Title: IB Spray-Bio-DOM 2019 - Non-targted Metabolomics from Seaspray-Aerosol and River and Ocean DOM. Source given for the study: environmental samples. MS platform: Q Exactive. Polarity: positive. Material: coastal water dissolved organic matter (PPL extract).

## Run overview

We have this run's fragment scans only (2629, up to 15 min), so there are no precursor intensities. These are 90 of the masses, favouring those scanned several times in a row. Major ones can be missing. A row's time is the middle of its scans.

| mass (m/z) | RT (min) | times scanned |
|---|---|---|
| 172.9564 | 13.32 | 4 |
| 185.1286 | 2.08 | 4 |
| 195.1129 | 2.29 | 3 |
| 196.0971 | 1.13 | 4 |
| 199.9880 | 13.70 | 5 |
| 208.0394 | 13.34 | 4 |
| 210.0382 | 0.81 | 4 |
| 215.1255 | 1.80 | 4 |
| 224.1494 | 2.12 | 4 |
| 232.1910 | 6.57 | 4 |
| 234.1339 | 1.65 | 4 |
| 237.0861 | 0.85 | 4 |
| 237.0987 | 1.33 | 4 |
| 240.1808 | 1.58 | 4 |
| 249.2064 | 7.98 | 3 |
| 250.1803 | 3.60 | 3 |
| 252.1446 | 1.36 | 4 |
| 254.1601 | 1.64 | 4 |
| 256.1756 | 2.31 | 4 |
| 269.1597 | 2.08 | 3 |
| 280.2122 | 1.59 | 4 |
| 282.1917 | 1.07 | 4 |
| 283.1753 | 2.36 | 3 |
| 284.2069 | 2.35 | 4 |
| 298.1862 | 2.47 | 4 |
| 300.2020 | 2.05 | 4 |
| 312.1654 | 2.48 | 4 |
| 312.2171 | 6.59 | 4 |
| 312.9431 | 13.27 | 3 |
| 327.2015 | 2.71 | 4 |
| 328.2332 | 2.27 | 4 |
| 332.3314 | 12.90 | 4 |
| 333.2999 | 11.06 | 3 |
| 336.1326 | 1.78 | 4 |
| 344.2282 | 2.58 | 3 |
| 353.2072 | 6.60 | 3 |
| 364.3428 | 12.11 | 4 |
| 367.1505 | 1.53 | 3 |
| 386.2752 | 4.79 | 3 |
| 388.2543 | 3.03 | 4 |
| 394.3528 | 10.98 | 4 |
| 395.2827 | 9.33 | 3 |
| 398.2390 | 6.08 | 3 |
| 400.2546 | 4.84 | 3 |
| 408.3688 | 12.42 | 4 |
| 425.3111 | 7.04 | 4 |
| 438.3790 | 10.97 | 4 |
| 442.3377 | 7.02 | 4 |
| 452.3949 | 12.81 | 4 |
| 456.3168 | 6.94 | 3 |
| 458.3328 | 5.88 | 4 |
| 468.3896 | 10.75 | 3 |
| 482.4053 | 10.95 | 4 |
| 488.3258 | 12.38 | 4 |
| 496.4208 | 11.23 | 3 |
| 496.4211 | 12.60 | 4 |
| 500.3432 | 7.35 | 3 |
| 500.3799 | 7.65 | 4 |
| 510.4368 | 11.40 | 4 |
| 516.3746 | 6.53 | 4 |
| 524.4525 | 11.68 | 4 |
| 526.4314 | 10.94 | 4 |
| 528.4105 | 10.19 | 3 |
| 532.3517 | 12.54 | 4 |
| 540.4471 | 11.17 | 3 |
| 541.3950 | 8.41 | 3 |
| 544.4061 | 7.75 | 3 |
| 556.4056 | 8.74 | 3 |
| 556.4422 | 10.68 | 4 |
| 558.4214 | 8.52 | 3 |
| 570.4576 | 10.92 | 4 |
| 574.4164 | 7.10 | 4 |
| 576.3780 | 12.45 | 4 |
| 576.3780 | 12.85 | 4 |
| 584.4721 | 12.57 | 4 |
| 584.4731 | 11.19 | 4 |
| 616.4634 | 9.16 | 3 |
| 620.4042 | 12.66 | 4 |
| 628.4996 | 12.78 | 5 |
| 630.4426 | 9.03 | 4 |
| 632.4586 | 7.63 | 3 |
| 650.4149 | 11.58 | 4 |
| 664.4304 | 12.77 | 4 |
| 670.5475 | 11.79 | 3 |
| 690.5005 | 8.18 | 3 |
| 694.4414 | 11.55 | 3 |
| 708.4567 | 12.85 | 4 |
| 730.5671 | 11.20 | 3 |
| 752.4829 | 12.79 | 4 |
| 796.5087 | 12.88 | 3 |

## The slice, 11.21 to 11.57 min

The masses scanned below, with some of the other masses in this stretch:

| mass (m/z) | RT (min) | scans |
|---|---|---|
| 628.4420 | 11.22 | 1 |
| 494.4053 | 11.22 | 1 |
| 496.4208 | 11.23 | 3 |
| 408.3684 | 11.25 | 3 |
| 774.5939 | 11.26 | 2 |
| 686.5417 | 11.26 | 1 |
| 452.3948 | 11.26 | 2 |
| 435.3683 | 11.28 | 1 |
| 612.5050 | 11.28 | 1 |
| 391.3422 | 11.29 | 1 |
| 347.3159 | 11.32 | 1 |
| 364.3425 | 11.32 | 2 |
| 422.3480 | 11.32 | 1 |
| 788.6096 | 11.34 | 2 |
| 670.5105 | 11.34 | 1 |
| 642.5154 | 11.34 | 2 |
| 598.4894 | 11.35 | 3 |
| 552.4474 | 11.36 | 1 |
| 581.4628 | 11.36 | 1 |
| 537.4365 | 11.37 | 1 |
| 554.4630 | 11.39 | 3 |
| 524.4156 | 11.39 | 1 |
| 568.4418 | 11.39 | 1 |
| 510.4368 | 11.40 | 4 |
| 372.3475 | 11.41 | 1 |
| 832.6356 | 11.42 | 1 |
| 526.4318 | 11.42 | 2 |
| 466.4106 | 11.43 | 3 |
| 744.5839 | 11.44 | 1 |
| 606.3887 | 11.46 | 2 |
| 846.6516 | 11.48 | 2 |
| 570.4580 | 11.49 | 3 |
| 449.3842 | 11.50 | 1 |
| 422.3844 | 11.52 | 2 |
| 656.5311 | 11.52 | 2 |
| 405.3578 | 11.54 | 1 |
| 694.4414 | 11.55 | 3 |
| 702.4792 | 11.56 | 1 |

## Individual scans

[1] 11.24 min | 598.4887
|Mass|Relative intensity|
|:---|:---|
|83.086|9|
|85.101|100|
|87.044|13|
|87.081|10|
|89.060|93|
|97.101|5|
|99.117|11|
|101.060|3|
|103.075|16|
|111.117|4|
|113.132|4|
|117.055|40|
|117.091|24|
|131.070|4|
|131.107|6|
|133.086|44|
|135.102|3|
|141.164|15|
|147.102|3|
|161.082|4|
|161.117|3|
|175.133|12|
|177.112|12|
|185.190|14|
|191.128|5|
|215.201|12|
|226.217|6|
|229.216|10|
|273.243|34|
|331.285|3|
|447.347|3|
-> [M+NH4]+ of C31H64O9; a weak lead is CCCCCCCCCCCCCCCOCCOCCOCCOCCOCCOCCOCCOCCO or something close to it. Estimated probability 0.51. Likely class: Organooxygen compounds.
Annotated peaks: 83.086 C6H11+; 85.101 C6H13+; 87.044 C4H7O2+; 87.081 C5H11O+; 97.101 C7H13+; 99.117 C7H15+; 103.075 C5H11O2+; 113.132 C8H17+; 117.055 C5H9O3+; 117.091 C6H13O2+; 131.107 C7H15O2+; 141.164 C10H21+; 175.133 C9H19O3+; 185.190 C12H25O+; 191.128 C9H19O4+; 215.201 C13H27O2+; 226.217 C14H28NO+; 229.216 C14H29O2+; 273.243 C16H33O3+

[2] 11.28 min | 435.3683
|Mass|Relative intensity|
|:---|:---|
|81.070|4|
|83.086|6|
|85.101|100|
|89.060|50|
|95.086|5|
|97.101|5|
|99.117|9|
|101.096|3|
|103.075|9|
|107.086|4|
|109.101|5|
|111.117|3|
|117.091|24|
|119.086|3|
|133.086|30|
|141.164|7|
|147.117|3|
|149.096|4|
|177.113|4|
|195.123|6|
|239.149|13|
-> Likely formula C24H50O6 ([M+H]+, ion C24H51O6+). Estimated probability 0.96. Likely class: Organooxygen compounds.
Annotated peaks: 83.086 C6H11+; 85.101 C6H13+; 95.086 C7H11+; 97.101 C7H13+; 99.117 C7H15+; 103.075 C5H11O2+; 107.086 C8H11+; 109.101 C8H13+; 117.091 C6H13O2+; 141.164 C10H21+; 195.123 C8H19O5+; 239.149 C10H23O6+
Possible structures for C24H50O6 [M+H]+ (probability): CCCCCCCCCCCCOCC(C)OCC(C)OCCOCCOCCO, p=16%; CCCCCCCCCCCCCCOCCOCCOCCOCCOCCO, p=13%; CCCCCCCCCCOCC(C)OCC(C)OCC(C)OCC(C)OCCO (in silico), p=5%; other, p=66%

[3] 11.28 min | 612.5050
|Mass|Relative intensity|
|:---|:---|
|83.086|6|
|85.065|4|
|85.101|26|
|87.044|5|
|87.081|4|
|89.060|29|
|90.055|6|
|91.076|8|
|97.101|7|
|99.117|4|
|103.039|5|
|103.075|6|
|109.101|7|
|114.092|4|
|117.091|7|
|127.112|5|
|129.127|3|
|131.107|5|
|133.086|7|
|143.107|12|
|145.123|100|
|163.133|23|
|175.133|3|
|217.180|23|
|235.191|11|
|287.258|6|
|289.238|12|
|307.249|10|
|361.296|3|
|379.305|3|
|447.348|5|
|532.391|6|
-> Likely formula C32H66O9 ([M+NH4]+, ion C32H70NO9+). Estimated probability 0.77.
Annotated peaks: 83.086 C6H11+; 85.101 C6H13+; 87.044 C4H7O2+; 91.076 C4H11O2+; 97.101 C7H13+; 103.039 C4H7O3+; 103.075 C5H11O2+; 109.101 C8H13+; 117.091 C6H13O2+; 127.112 C8H15O+; 131.107 C7H15O2+; 143.107 C8H15O2+; 145.123 C8H17O2+; 163.133 C8H19O3+; 217.180 C12H25O3+; 235.191 C12H27O4+; 287.258 C17H35O3+; 289.238 C16H33O4+; 307.249 C16H35O5+
Possible structures for C32H66O9 [M+NH4]+ (probability): CCC(O)COC(CC)COC(CC)COC(CC)COC(CC)COC(CC)COC(CC)COC(CC)CO, p=10%; OCCCCOCCCCOCCCCOCCCCOCCCCOCCCCOCCCCOCCCCO, p=7%; other, p=83%

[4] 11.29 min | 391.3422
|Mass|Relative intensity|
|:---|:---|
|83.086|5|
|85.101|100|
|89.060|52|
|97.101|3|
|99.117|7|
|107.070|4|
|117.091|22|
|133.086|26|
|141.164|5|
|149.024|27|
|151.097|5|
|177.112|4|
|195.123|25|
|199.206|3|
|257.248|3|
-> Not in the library, but it fragments like 3,6,9,12-Tetraoxatetracosan-1-ol (CCCCCCCCCCCCOCCOCCOCCOCCO) offset by +28.0313 = +C2H4. Likely C22H46O5, observed as [M+H]+. The link is tentative.
Annotated peaks: 83.086 C6H11+; 85.101 C6H13+; 97.101 C7H13+; 99.117 C7H15+; 107.070 C4H11O3+; 117.091 C6H13O2+; 141.164 C10H21+; 151.097 C6H15O4+; 195.123 C8H19O5+; 257.248 C16H33O2+

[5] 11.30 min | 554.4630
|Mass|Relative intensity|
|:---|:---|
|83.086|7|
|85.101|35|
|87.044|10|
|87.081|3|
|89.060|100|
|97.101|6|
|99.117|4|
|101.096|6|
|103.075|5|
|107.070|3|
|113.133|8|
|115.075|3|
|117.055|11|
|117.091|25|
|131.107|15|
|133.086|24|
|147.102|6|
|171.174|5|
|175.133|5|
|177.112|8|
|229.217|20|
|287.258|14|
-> [M+NH4]+ of C29H60O8; a weak lead is CCCCCCCCCCCCCCCOCCOCCOCCOCCOCCOCCOCCO or something close to it. Estimated probability 0.51. Likely class: Organooxygen compounds.
Annotated peaks: 83.086 C6H11+; 85.101 C6H13+; 87.044 C4H7O2+; 97.101 C7H13+; 101.096 C6H13O+; 103.075 C5H11O2+; 113.133 C8H17+; 117.055 C5H9O3+; 117.091 C6H13O2+; 131.107 C7H15O2+; 147.102 C7H15O3+; 171.174 C11H23O+; 175.133 C9H19O3+; 229.217 C14H29O2+; 287.258 C17H35O3+

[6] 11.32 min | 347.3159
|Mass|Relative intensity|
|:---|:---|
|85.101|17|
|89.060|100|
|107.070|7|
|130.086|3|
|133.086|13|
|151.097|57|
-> Likely 2-[2-(2-tetradecoxyethoxy)ethoxy]ethanol, CCCCCCCCCCCCCCOCCOCCOCCO or a close isomer (C20H42O4, [M+H]+). Estimated probability 0.72. Likely class: Organooxygen compounds.
Annotated peaks: 85.101 C6H13+; 107.070 C4H11O3+; 151.097 C6H15O4+

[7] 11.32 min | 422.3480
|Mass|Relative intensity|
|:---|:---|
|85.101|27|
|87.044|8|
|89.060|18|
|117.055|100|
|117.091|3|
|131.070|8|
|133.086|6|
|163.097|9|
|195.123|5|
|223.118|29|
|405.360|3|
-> [M+NH4]+ of C22H44O6; a weak lead is methyl 2-[2-[2-(2-tridecoxyethoxy)ethoxy]ethoxy]acetate, CCCCCCCCCCCCCOCCOCCOCCOCC(=O)OC or something close to it. Estimated probability 0.61. Likely class: Carboxylic acids and derivatives.
Annotated peaks: 85.101 C6H13+; 87.044 C4H7O2+; 117.055 C5H9O3+; 131.070 C6H11O3+; 163.097 C7H15O4+; 195.123 C8H19O5+; 223.118 C9H19O6+

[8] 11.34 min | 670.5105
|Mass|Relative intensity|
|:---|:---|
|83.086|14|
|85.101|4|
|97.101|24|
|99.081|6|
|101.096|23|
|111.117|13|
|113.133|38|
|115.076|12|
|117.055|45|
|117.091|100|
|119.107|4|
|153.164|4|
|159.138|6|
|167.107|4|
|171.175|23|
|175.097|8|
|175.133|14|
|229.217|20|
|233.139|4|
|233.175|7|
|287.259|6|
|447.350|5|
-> Likely formula C34H68O11 ([M+NH4]+, ion C34H72NO11+). Estimated probability 0.82.
Annotated peaks: 83.086 C6H11+; 85.101 C6H13+; 97.101 C7H13+; 99.081 C6H11O+; 101.096 C6H13O+; 111.117 C8H15+; 113.133 C8H17+; 115.076 C6H11O2+; 117.055 C5H9O3+; 117.091 C6H13O2+; 153.164 C11H21+; 159.138 C9H19O2+; 167.107 C10H15O2+; 171.175 C11H23O+; 175.097 C8H15O4+; 175.133 C9H19O3+; 229.217 C14H29O2+; 233.175 C12H25O4+; 287.259 C17H35O3+

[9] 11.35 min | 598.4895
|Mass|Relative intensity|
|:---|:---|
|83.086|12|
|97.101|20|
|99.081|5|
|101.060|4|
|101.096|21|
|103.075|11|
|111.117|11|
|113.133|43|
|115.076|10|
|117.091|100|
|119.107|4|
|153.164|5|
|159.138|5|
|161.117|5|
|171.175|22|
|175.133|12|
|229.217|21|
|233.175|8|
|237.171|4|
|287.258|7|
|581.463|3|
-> Likely formula C31H64O9 ([M+NH4]+, ion C31H68NO9+). Estimated probability 0.94. Likely class: Organooxygen compounds.
Annotated peaks: 83.086 C6H11+; 97.101 C7H13+; 99.081 C6H11O+; 101.096 C6H13O+; 103.075 C5H11O2+; 111.117 C8H15+; 113.133 C8H17+; 115.076 C6H11O2+; 117.091 C6H13O2+; 119.107 C6H15O2+; 153.164 C11H21+; 159.138 C9H19O2+; 161.117 C8H17O3+; 171.175 C11H23O+; 175.133 C9H19O3+; 229.217 C14H29O2+; 233.175 C12H25O4+; 287.258 C17H35O3+

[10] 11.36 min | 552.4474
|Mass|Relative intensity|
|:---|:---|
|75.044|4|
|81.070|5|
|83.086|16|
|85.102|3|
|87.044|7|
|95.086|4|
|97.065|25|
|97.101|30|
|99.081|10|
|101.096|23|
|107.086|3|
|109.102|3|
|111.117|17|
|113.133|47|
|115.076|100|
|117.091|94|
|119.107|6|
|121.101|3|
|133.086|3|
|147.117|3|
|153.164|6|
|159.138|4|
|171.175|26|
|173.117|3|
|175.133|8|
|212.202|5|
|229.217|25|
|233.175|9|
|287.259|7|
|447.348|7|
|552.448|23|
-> Likely formula C29H58O8 ([M+NH4]+, ion C29H62NO8+). Estimated probability 0.82.
Annotated peaks: 75.044 C3H7O2+; 81.070 C6H9+; 83.086 C6H11+; 87.044 C4H7O2+; 95.086 C7H11+; 97.065 C6H9O+; 97.101 C7H13+; 99.081 C6H11O+; 101.096 C6H13O+; 111.117 C8H15+; 113.133 C8H17+; 115.076 C6H11O2+; 117.091 C6H13O2+; 119.107 C6H15O2+; 153.164 C11H21+; 159.138 C9H19O2+; 171.175 C11H23O+; 175.133 C9H19O3+; 212.202 C13H26NO+; 229.217 C14H29O2+; 233.175 C12H25O4+; 287.259 C17H35O3+; 552.448 C29H62NO8+ precursor

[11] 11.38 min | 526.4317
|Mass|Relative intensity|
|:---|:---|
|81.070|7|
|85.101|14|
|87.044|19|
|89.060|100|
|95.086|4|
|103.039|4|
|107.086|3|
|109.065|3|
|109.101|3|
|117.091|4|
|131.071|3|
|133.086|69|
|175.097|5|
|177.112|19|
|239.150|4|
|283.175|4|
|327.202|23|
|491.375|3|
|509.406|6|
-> Likely formula C27H56O8 ([M+NH4]+, ion C27H60NO8+). Estimated probability 0.95. Likely class: Organooxygen compounds.
Annotated peaks: 81.070 C6H9+; 85.101 C6H13+; 87.044 C4H7O2+; 175.097 C8H15O4+; 239.150 C10H23O6+; 283.175 C12H27O7+; 327.202 C14H31O8+; 509.406 C27H57O8+ (NH3 lost)
Possible structures for C27H56O8 [M+NH4]+ (probability): CCCCCCCCCCCCCOCCOCCOCCOCCOCCOCCOCCO, p=19%; CCCCCCCCCCCC(C)OCCOCCOCCOCCOCCOCCOCCO (in silico), p=10%; other, p=71%

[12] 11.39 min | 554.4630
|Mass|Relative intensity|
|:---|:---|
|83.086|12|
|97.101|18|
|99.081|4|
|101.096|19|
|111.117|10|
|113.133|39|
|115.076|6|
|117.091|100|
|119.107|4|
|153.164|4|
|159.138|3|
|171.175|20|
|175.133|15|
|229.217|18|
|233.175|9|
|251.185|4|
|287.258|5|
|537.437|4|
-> Likely formula C29H60O8 ([M+NH4]+, ion C29H64NO8+). Estimated probability 0.99. Likely class: Organooxygen compounds.
Annotated peaks: 83.086 C6H11+; 97.101 C7H13+; 99.081 C6H11O+; 101.096 C6H13O+; 111.117 C8H15+; 113.133 C8H17+; 115.076 C6H11O2+; 117.091 C6H13O2+; 171.175 C11H23O+; 175.133 C9H19O3+; 229.217 C14H29O2+; 233.175 C12H25O4+; 287.258 C17H35O3+; 537.437 C29H61O8+ (NH3 lost)
Possible structures for C29H60O8 [M+NH4]+ (probability): CCCCCCCCOCC(C)OCC(C)OCC(C)OCC(C)OCC(C)OCC(C)OCC(C)O (in silico), p=14%; other, p=86%

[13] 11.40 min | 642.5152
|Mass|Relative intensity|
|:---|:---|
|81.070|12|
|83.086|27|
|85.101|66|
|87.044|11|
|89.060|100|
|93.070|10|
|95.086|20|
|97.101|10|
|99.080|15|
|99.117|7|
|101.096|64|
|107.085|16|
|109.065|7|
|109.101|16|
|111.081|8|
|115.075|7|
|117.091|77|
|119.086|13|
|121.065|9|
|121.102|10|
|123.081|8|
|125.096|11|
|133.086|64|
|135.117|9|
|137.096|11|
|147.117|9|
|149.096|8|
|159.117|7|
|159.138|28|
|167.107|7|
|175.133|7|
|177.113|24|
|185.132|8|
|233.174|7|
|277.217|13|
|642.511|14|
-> Likely formula C33H68O10 ([M+NH4]+, ion C33H72NO10+). Estimated probability 0.97. Likely class: Organooxygen compounds.
Annotated peaks: 81.070 C6H9+; 83.086 C6H11+; 85.101 C6H13+; 87.044 C4H7O2+; 89.060 C4H9O2+; 93.070 C7H9+; 95.086 C7H11+; 97.101 C7H13+; 99.080 C6H11O+; 99.117 C7H15+; 101.096 C6H13O+; 107.085 C8H11+; 109.065 C7H9O+; 109.101 C8H13+; 111.081 C7H11O+; 115.075 C6H11O2+; 117.091 C6H13O2+; 119.086 C9H11+; 121.065 C8H9O+; 121.102 C9H13+; 123.081 C8H11O+; 125.096 C8H13O+; 135.117 C10H15+; 137.096 C9H13O+; 147.117 C11H15+; 149.096 C10H13O+; 159.117 C12H15+; 159.138 C9H19O2+; 167.107 C10H15O2+; 175.133 C9H19O3+; 177.113 C8H17O4+; 185.132 C14H17+; 233.174 C12H25O4+; 277.217 C18H29O2+; 642.511 C33H72NO10+ precursor

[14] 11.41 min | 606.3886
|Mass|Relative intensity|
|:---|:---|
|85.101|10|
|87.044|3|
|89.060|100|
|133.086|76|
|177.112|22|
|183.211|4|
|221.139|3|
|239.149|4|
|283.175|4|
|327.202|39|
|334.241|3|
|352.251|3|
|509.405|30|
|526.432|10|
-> Likely formula C27H56O11S ([M+NH4]+, ion C27H60NO11S+). Estimated probability 0.90. Likely class: Organic sulfuric acids and derivatives.
Annotated peaks: 85.101 C6H13+; 89.060 C4H9O2+; 177.112 C8H17O4+; 183.211 C13H27+; 239.149 C10H23O6+; 283.175 C12H27O7+; 327.202 C14H31O8+; 509.405 C27H57O8+ (H3NO3S lost)
Possible structures for C27H56O11S [M+NH4]+ (probability): CCCCCCCCCCCCCOCCOCCOCCOCCOCCOCCOCCOS(=O)(=O)O, p=47%; other, p=53%

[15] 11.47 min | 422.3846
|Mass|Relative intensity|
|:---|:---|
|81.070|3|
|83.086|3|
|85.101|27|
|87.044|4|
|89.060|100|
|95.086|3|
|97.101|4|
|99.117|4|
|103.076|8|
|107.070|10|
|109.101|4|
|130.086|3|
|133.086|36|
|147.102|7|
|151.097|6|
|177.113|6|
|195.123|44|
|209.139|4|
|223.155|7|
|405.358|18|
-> Likely formula C23H48O5 ([M+NH4]+, ion C23H52NO5+). Estimated probability 0.96. Likely class: Organooxygen compounds.
Annotated peaks: 85.101 C6H13+; 87.044 C4H7O2+; 99.117 C7H15+; 103.076 C5H11O2+; 107.070 C4H11O3+; 147.102 C7H15O3+; 151.097 C6H15O4+; 195.123 C8H19O5+; 223.155 C10H23O5+; 405.358 C23H49O5+ (NH3 lost)
Possible structures for C23H48O5 [M+NH4]+ (probability): 2-[2-[2-(2-pentadecoxyethoxy)ethoxy]ethoxy]ethanol, CCCCCCCCCCCCCCCOCCOCCOCCOCCO, p=52%; other, p=48%

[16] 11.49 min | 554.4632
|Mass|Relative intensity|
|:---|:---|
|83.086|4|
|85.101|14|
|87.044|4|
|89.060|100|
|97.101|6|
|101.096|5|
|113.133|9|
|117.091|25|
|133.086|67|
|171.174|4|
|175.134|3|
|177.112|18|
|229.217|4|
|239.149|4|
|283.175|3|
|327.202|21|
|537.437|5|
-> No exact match. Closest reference: Polidocanol, CCCCCCCCCCCCOCCOCCOCCOCCOCCOCCOCCOCCOCCO ([M+NH4]+ 600.4681), shifted by -46.0055 (-CH2O2). So [M+NH4]+ of C29H60O8. The scaffold is a hypothesis.
Annotated peaks: 83.086 C6H11+; 85.101 C6H13+; 87.044 C4H7O2+; 97.101 C7H13+; 113.133 C8H17+; 117.091 C6H13O2+; 175.134 C9H19O3+; 239.149 C10H23O6+; 283.175 C12H27O7+; 327.202 C14H31O8+; 537.437 C29H61O8+ (NH3 lost)

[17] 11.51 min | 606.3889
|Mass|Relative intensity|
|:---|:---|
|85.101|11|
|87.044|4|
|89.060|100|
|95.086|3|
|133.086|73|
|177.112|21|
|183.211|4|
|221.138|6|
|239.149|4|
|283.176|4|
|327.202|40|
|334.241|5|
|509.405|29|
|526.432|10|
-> Likely formula C27H56O11S ([M+NH4]+, ion C27H60NO11S+). Estimated probability 0.90. Likely class: Organic sulfuric acids and derivatives.
Annotated peaks: 85.101 C6H13+; 87.044 C4H7O2+; 89.060 C4H9O2+; 177.112 C8H17O4+; 183.211 C13H27+; 221.138 C10H21O5+; 239.149 C10H23O6+; 283.176 C12H27O7+; 327.202 C14H31O8+; 509.405 C27H57O8+ (H3NO3S lost)
Possible structures for C27H56O11S [M+NH4]+ (probability): CCCCCCCCCCCCCOCCOCCOCCOCCOCCOCCOCCOS(=O)(=O)O, p=47%; other, p=53%

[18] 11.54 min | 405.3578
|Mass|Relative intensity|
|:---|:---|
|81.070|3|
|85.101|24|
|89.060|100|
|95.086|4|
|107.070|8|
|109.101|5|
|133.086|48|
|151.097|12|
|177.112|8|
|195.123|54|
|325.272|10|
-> Comes out with scan 15, and together they fit one molecule, C23H48O5, as [M+NH4]+ there and [M+H]+ here. So this ion is probably C23H49O5+.
Annotated peaks: 85.101 C6H13+; 107.070 C4H11O3+; 109.101 C8H13+; 151.097 C6H15O4+; 195.123 C8H19O5+

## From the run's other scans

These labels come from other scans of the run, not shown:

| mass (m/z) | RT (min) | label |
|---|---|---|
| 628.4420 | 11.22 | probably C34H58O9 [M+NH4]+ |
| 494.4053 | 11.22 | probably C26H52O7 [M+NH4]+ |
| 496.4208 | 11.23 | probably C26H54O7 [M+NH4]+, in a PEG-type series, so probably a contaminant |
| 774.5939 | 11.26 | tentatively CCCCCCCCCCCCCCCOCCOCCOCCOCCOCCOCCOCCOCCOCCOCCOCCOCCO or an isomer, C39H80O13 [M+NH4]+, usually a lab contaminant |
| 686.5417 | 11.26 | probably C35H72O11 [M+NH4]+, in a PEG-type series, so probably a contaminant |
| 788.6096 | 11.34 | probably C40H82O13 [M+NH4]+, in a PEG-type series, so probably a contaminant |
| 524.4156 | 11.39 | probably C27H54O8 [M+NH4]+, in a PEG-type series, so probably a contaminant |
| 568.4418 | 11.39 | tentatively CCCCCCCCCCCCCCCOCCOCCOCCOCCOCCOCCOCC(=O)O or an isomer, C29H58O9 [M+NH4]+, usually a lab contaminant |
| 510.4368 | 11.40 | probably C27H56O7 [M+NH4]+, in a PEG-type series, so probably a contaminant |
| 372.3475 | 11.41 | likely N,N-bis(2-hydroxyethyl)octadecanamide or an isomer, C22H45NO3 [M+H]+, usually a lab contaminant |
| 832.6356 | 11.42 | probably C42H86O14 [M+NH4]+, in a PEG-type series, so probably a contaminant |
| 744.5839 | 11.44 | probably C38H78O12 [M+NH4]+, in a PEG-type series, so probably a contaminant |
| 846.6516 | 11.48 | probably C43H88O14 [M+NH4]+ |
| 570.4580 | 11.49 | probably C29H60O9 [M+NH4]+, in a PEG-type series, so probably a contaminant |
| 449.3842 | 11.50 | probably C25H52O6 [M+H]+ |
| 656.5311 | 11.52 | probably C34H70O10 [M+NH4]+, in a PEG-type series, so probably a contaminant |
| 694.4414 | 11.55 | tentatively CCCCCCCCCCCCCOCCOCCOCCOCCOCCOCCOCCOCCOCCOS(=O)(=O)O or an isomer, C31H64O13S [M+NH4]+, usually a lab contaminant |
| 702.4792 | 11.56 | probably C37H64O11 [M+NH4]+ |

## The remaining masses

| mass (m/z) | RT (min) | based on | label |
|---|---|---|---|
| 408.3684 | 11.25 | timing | probably [M+NH4]+ of the molecule that gives 391.3422 (C22H46O5), in a PEG-type series, so probably a contaminant |
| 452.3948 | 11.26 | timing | probably [M+NH4]+ of the molecule that gives 435.3683 (C24H50O6), in a PEG-type series, so probably a contaminant |
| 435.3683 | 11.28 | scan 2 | probably C24H50O6 [M+H]+, in a PEG-type series, so probably a contaminant |
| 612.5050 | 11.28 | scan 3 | probably C32H66O9 [M+NH4]+, in a PEG-type series, so probably a contaminant |
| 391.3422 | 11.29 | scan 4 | probably C22H46O5 [M+H]+, in a PEG-type series, so probably a contaminant |
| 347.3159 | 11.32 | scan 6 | likely 2-[2-(2-tetradecoxyethoxy)ethoxy]ethanol or an isomer, C20H42O4 [M+H]+, usually a lab contaminant |
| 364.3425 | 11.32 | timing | probably [M+NH4]+ of the molecule that gives 347.3159 (likely 2-[2-(2-tetradecoxyethoxy)ethoxy]ethanol or an isomer), usually a lab contaminant |
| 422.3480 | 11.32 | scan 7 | tentatively methyl 2-[2-[2-(2-tridecoxyethoxy)ethoxy]ethoxy]acetate or an isomer, C22H44O6 [M+NH4]+, usually a lab contaminant |
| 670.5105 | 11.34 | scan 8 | probably C34H68O11 [M+NH4]+ |
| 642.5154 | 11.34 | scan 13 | probably C33H68O10 [M+NH4]+, in a PEG-type series, so probably a contaminant |
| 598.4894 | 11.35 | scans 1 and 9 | tentatively CCCCCCCCCCCCCCCOCCOCCOCCOCCOCCOCCOCCOCCO or an isomer, C31H64O9 [M+NH4]+, usually a lab contaminant |
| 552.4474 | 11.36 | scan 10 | probably C29H58O8 [M+NH4]+ |
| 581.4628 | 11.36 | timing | probably [M+H]+ of the molecule that gives 598.4894 (tentatively CCCCCCCCCCCCCCCOCCOCCOCCOCCOCCOCCOCCOCCO or an isomer), usually a lab contaminant |
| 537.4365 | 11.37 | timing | probably [M+H]+ of the molecule that gives 554.4630 (tentatively CCCCCCCCCCCCCCCOCCOCCOCCOCCOCCOCCOCCO or an isomer), usually a lab contaminant |
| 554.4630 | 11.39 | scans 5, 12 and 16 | tentatively CCCCCCCCCCCCCCCOCCOCCOCCOCCOCCOCCOCCO or an isomer, C29H60O8 [M+NH4]+, usually a lab contaminant |
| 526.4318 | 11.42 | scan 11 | probably C27H56O8 [M+NH4]+, in a PEG-type series, so probably a contaminant |
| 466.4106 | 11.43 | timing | probably [M+NH4]+ of the molecule that gives 449.3842 (C25H52O6) |
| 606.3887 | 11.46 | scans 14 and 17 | probably C27H56O11S [M+NH4]+, in a PEG-type series, so probably a contaminant |
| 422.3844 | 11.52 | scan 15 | probably C23H48O5 [M+NH4]+, in a PEG-type series, so probably a contaminant |
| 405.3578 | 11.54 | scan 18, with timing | probably [M+H]+ of the molecule that gives 422.3844 (C23H48O5), in a PEG-type series, so probably a contaminant |

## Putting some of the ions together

- At 11.28 min, 2 masses probably come from one molecule, C24H50O6, in a PEG-type series, so probably a contaminant: 435.3683 [M+H]+ and 452.3948 [M+NH4]+.
- At 11.29 min, 2 masses probably come from one molecule, C22H46O5, in a PEG-type series, so probably a contaminant: 391.3422 [M+H]+ and 408.3684 [M+NH4]+.
- At 11.32 min, 2 masses probably come from one molecule, likely 2-[2-(2-tetradecoxyethoxy)ethoxy]ethanol or an isomer (C20H42O4), usually a lab contaminant: 347.3159 [M+H]+ and 364.3425 [M+NH4]+.
- At 11.35 min, 2 masses probably come from one molecule, tentatively CCCCCCCCCCCCCCCOCCOCCOCCOCCOCCOCCOCCOCCO or an isomer (C31H64O9), usually a lab contaminant: 598.4894 [M+NH4]+ and 581.4628 [M+H]+.
- At 11.39 min, 2 masses probably come from one molecule, tentatively CCCCCCCCCCCCCCCOCCOCCOCCOCCOCCOCCOCCO or an isomer (C29H60O8), usually a lab contaminant: 554.4630 [M+NH4]+ and 537.4365 [M+H]+.
- At 11.50 min, 2 masses probably come from one molecule, C25H52O6: 449.3842 [M+H]+ and 466.4106 [M+NH4]+.
- At 11.52 min, 2 masses probably come from one molecule, C23H48O5, in a PEG-type series, so probably a contaminant: 422.3844 [M+NH4]+ and 405.3578 [M+H]+.